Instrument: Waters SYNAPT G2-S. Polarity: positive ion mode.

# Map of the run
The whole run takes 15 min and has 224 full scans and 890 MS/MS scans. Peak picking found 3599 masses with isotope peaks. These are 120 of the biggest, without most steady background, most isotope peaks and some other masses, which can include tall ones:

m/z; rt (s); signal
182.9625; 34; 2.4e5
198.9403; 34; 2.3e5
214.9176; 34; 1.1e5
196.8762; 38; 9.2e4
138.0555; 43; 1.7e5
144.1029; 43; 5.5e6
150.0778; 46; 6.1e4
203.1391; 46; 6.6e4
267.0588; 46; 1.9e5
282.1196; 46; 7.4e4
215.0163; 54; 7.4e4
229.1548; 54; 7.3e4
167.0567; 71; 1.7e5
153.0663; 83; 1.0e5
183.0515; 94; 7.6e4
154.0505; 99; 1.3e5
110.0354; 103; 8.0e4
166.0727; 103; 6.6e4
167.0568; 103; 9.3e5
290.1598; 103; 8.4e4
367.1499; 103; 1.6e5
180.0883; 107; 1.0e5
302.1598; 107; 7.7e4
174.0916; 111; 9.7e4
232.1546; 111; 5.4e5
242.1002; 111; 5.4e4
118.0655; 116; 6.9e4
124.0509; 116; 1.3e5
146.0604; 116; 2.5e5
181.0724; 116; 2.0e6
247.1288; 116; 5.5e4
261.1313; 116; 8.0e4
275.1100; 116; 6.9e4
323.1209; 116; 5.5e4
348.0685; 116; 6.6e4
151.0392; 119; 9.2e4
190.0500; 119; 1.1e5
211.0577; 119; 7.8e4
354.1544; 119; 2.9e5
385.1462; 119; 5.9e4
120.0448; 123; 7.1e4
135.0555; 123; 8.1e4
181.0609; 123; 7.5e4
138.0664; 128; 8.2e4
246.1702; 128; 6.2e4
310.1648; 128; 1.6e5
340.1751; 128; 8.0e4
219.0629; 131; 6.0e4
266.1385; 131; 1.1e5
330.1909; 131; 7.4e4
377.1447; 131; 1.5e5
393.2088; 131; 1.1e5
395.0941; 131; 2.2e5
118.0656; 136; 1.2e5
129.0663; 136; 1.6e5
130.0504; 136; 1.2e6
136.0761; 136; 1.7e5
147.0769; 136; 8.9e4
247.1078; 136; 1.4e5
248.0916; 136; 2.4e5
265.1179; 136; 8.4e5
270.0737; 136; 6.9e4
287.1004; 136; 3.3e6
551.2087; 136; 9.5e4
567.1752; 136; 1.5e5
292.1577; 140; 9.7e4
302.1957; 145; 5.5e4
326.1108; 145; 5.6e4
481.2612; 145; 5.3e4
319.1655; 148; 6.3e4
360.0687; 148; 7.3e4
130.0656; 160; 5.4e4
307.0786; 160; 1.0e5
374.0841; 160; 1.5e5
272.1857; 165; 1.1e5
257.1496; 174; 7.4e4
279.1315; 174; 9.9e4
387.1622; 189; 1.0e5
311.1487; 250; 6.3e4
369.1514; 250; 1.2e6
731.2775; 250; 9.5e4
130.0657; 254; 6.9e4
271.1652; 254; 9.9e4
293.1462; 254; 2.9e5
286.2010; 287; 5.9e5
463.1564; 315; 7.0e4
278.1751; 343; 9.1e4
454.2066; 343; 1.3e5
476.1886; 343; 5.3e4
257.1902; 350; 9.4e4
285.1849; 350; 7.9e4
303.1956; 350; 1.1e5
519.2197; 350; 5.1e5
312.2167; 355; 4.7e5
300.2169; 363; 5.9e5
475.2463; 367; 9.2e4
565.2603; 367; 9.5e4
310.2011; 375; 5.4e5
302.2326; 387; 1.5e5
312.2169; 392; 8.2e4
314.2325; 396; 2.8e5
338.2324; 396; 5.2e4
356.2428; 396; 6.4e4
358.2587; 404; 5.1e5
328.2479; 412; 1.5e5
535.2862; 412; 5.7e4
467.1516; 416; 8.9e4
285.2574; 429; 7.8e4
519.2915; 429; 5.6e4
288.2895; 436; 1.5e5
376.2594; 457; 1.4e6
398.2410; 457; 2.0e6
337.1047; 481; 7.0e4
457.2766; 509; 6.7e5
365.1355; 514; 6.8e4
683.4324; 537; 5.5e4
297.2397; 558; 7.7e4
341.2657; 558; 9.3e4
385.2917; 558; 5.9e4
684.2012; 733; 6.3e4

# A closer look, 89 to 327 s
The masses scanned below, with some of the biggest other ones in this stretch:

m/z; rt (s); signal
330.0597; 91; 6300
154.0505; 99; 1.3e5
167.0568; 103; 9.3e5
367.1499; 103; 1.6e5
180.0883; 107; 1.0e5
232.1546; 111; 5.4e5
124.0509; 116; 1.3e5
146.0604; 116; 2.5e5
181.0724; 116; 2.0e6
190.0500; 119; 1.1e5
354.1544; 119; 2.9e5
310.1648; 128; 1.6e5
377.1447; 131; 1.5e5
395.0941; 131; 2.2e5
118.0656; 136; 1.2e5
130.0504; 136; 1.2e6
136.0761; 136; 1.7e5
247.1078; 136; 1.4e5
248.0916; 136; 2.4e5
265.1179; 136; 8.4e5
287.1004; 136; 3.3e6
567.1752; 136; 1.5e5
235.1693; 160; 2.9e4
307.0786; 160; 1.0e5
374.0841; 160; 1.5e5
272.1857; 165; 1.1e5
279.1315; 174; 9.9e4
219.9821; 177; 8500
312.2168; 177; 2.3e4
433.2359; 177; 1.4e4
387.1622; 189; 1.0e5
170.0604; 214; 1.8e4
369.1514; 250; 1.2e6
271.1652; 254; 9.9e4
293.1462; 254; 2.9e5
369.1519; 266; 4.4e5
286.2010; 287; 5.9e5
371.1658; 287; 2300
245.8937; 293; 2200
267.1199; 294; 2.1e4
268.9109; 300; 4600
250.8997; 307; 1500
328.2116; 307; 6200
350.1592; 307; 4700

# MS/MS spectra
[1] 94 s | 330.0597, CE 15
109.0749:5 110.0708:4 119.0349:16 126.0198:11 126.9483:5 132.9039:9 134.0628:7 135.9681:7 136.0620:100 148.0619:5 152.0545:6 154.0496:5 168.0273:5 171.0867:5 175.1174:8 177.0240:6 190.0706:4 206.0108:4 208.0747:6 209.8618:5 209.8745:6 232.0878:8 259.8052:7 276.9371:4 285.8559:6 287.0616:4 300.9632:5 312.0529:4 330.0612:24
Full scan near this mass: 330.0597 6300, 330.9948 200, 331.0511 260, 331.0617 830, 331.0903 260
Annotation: Ion formula C10H13N5O6P+; adduct and structure open.
Peak assignments:
109.0749 C6H9N2+
110.0708 C5H8N3+
126.0198 C5H4NO3+
171.0867 C6H11N4O2+
330.0612 precursor

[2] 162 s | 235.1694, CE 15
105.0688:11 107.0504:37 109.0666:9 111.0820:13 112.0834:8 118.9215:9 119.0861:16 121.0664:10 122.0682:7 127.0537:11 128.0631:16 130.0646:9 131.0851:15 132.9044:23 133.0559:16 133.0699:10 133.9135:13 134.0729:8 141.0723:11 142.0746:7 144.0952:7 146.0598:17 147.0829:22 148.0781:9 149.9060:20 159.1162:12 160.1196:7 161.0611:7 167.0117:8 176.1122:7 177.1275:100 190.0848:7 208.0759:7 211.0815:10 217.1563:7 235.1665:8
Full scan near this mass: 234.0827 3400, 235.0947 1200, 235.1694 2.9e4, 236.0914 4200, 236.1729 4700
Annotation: Ion formula C15H23O2+; adduct and structure open.
Chance of each structure for C15H22O2 [M+H]+:
Curcumenone, CC(=O)CCC1C2CC(=C(C)C)C(=O)CC12C, p=0.10
other, p=0.90
Peak assignments:
105.0688 C8H9+
107.0504 C7H7O+
111.0820 C7H11O+
119.0861 C9H11+
127.0537 C10H7+
131.0851 C10H11+
159.1162 C12H15+
177.1275 C12H17O+

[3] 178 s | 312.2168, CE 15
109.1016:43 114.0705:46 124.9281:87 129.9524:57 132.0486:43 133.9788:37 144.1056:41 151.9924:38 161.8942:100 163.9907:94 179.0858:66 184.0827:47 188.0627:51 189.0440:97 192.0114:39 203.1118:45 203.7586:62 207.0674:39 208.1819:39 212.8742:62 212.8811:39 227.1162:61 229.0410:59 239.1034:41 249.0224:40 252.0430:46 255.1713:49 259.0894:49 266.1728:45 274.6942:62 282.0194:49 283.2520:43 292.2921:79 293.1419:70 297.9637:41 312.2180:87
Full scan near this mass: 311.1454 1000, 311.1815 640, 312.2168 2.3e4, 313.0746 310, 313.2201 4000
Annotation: Best ion formula, uncertain: C17H30NO4+. A better scan would help confirm this. Much of the strong signal is not assigned to this ion.

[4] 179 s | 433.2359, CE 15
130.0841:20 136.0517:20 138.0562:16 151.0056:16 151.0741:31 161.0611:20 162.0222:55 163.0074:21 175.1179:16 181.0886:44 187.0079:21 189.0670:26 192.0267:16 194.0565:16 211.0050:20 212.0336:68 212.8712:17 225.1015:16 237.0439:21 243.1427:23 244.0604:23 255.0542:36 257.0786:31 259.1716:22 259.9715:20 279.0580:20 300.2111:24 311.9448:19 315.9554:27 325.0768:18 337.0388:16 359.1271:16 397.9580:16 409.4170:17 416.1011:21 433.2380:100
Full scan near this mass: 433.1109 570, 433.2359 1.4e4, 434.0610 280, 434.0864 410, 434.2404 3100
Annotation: Best ion formula, uncertain: C20H37N2O6S+. A better scan would help confirm this.
Peak assignments:
138.0562 C7H8NO2+
151.0056 C4H7O4S+
161.0611 C10H9O2+
162.0222 C5H8NO3S+
163.0074 C5H7O4S+
181.0886 C7H17O3S+
189.0670 C10H9N2O2+
211.0050 C9H7O4S+
225.1015 C14H13N2O+
243.1427 C13H23O2S+
433.2380 precursor

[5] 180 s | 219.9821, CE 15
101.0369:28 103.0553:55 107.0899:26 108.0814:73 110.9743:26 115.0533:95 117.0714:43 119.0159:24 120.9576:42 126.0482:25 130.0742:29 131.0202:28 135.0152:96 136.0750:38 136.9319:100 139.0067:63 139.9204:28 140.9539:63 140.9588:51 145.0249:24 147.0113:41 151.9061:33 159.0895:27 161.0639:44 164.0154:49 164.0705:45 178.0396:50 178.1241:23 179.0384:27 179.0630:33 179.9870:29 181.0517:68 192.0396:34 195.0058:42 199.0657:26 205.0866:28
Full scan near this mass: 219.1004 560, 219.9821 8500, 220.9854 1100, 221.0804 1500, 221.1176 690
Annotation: No confident formula. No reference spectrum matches.

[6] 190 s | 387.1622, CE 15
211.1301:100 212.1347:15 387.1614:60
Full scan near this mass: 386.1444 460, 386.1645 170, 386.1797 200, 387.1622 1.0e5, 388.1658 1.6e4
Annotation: C16H28NaO9+; most likely C16H28O9 as [M+Na]+. No structure assigned.
Peak assignments:
211.1301 C10H20NaO3+
387.1614 precursor

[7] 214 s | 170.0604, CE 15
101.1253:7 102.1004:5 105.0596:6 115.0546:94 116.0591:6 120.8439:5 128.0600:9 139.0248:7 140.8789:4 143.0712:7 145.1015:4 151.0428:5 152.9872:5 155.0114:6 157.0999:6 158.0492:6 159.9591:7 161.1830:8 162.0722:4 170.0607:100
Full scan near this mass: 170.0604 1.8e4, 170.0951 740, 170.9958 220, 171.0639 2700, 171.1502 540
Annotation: Best ion formula, uncertain: C11H8NO+.
Peak assignments:
115.0546 C9H7+
170.0607 precursor

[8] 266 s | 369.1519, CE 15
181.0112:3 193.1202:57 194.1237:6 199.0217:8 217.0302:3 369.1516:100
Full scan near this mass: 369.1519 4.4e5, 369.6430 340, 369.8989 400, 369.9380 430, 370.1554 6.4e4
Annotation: C16H26NaO8+; most likely C16H26O8 as [M+Na]+. No structure assigned.
Peak assignments:
181.0112 C6H6NaO5+
193.1202 C10H18NaO2+
199.0217 C6H8NaO6+
217.0302 C6H10NaO7+
369.1516 precursor

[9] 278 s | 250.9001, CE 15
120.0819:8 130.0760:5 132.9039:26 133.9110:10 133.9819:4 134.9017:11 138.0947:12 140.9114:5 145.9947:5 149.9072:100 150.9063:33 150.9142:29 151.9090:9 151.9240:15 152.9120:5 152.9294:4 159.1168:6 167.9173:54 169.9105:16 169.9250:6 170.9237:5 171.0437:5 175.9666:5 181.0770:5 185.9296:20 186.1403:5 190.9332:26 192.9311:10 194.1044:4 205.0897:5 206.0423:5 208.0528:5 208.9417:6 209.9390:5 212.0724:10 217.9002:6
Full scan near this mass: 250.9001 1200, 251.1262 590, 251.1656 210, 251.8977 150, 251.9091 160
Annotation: Likely inorganic or metal-containing ion. The spectrum may be mixed.

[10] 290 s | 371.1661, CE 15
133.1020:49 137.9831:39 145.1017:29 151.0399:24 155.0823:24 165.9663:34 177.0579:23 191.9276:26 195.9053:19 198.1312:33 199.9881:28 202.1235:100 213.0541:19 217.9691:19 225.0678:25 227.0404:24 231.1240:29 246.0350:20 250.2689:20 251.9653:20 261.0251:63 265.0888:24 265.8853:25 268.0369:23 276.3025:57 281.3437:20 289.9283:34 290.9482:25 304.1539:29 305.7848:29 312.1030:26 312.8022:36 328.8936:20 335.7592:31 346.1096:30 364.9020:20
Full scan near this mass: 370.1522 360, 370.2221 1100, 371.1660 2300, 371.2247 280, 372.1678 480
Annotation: By mass alone: 145.1017 C11H13+, 133.1020 C10H13+. No confident formula. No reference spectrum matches.

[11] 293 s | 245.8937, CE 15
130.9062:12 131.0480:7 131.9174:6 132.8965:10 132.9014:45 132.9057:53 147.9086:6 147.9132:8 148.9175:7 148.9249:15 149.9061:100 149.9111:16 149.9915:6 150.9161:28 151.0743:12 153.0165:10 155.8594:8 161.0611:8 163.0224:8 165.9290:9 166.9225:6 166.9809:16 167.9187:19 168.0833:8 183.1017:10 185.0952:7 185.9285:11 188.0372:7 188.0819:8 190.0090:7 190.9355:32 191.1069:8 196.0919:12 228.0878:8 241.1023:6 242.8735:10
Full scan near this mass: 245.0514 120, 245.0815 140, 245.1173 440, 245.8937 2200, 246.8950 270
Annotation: Likely inorganic or metal-containing ion. A better scan would help confirm this.

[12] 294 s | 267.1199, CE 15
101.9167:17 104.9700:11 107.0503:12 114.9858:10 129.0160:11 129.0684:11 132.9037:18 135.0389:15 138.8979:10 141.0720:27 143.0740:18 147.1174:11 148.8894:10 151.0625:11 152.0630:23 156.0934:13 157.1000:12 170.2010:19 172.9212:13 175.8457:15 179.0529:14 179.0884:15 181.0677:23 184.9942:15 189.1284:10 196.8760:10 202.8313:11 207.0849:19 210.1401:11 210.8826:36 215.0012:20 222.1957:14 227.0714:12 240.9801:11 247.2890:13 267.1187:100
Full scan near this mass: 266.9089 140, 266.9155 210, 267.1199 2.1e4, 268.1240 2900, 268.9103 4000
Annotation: No confident formula. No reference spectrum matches.

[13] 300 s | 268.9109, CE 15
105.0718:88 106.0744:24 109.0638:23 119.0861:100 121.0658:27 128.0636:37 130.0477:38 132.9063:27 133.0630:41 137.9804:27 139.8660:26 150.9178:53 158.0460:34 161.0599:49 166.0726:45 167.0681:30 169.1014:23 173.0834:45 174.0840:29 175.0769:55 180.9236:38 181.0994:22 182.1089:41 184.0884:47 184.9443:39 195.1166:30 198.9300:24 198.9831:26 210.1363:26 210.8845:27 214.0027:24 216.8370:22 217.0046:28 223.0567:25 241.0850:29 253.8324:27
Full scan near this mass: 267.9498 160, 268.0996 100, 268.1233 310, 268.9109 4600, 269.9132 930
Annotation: No confident formula. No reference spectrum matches.

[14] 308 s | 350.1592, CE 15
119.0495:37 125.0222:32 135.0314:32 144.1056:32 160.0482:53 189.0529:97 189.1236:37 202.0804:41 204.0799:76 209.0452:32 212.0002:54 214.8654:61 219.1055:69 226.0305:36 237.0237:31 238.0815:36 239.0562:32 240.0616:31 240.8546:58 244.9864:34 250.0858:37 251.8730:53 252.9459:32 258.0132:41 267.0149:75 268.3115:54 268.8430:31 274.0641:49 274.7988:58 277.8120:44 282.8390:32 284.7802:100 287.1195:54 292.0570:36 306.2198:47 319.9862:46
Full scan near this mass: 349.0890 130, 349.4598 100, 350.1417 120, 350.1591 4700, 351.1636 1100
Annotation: Best ion formula, uncertain: C18H24NO6+. Another ion of the same compound would help confirm this. Much of the strong signal is not assigned to this ion.

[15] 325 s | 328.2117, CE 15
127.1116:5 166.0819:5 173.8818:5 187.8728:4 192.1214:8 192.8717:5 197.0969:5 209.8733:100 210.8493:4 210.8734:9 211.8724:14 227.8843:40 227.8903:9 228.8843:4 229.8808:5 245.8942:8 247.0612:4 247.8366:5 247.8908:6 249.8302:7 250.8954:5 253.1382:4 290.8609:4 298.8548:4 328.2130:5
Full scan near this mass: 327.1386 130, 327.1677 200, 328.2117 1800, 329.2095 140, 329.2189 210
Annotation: Best ion formula, uncertain: C17H30NO5+. Another ion of the same compound would help confirm this. Much of the strong signal is not assigned to this ion.

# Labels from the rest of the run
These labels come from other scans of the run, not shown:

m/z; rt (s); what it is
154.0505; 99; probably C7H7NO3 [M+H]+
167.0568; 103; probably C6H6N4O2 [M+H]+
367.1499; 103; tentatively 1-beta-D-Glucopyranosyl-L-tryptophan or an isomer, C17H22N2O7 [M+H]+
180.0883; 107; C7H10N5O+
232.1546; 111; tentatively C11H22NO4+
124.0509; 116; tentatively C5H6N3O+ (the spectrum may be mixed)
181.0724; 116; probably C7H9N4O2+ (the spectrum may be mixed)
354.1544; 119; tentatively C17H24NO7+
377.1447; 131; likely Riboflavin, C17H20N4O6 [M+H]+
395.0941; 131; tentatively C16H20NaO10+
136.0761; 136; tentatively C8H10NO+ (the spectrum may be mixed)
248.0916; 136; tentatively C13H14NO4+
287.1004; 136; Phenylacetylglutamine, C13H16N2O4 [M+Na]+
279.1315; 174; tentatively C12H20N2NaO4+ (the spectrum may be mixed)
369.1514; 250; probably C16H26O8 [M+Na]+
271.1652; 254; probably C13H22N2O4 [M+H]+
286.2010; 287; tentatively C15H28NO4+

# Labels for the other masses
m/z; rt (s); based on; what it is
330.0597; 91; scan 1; C10H13N5O6P+
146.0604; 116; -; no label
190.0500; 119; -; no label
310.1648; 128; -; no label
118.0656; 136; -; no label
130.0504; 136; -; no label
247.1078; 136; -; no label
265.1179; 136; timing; probably [M+H]+ of the molecule that gives 287.1004 (Phenylacetylglutamine)
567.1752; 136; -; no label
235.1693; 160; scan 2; C15H23O2+
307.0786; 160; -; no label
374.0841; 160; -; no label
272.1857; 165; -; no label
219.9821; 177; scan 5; no label
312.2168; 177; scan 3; tentatively C17H30NO4+ (the spectrum may be mixed)
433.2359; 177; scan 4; tentatively C20H37N2O6S+
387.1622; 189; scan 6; probably C16H28O9 [M+Na]+
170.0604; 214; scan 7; tentatively C11H8NO+
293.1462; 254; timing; probably [M+Na]+ of the molecule that gives 271.1652 (C13H22N2O4)
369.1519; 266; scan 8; probably C16H26O8 [M+Na]+
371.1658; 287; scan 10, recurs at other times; no label (perhaps background, or a peak's tail)
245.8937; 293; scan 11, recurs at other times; probably an inorganic or metal-containing ion (perhaps background, or a peak's tail)
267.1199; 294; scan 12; no label
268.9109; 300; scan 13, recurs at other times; no label (perhaps background, or a peak's tail)
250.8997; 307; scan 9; probably an inorganic or metal-containing ion
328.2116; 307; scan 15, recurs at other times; tentatively C17H30NO5+ (the spectrum may be mixed) (perhaps background, or a peak's tail)
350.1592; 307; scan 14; tentatively C18H24NO6+ (the spectrum may be mixed)

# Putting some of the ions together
- At 136 s, 2 masses probably come from one molecule, Phenylacetylglutamine (C13H16N2O4): 287.1004 [M+Na]+ and 265.1179 [M+H]+.
- At 254 s, 2 masses probably come from one molecule, C13H22N2O4: 271.1652 [M+H]+ and 293.1462 [M+Na]+.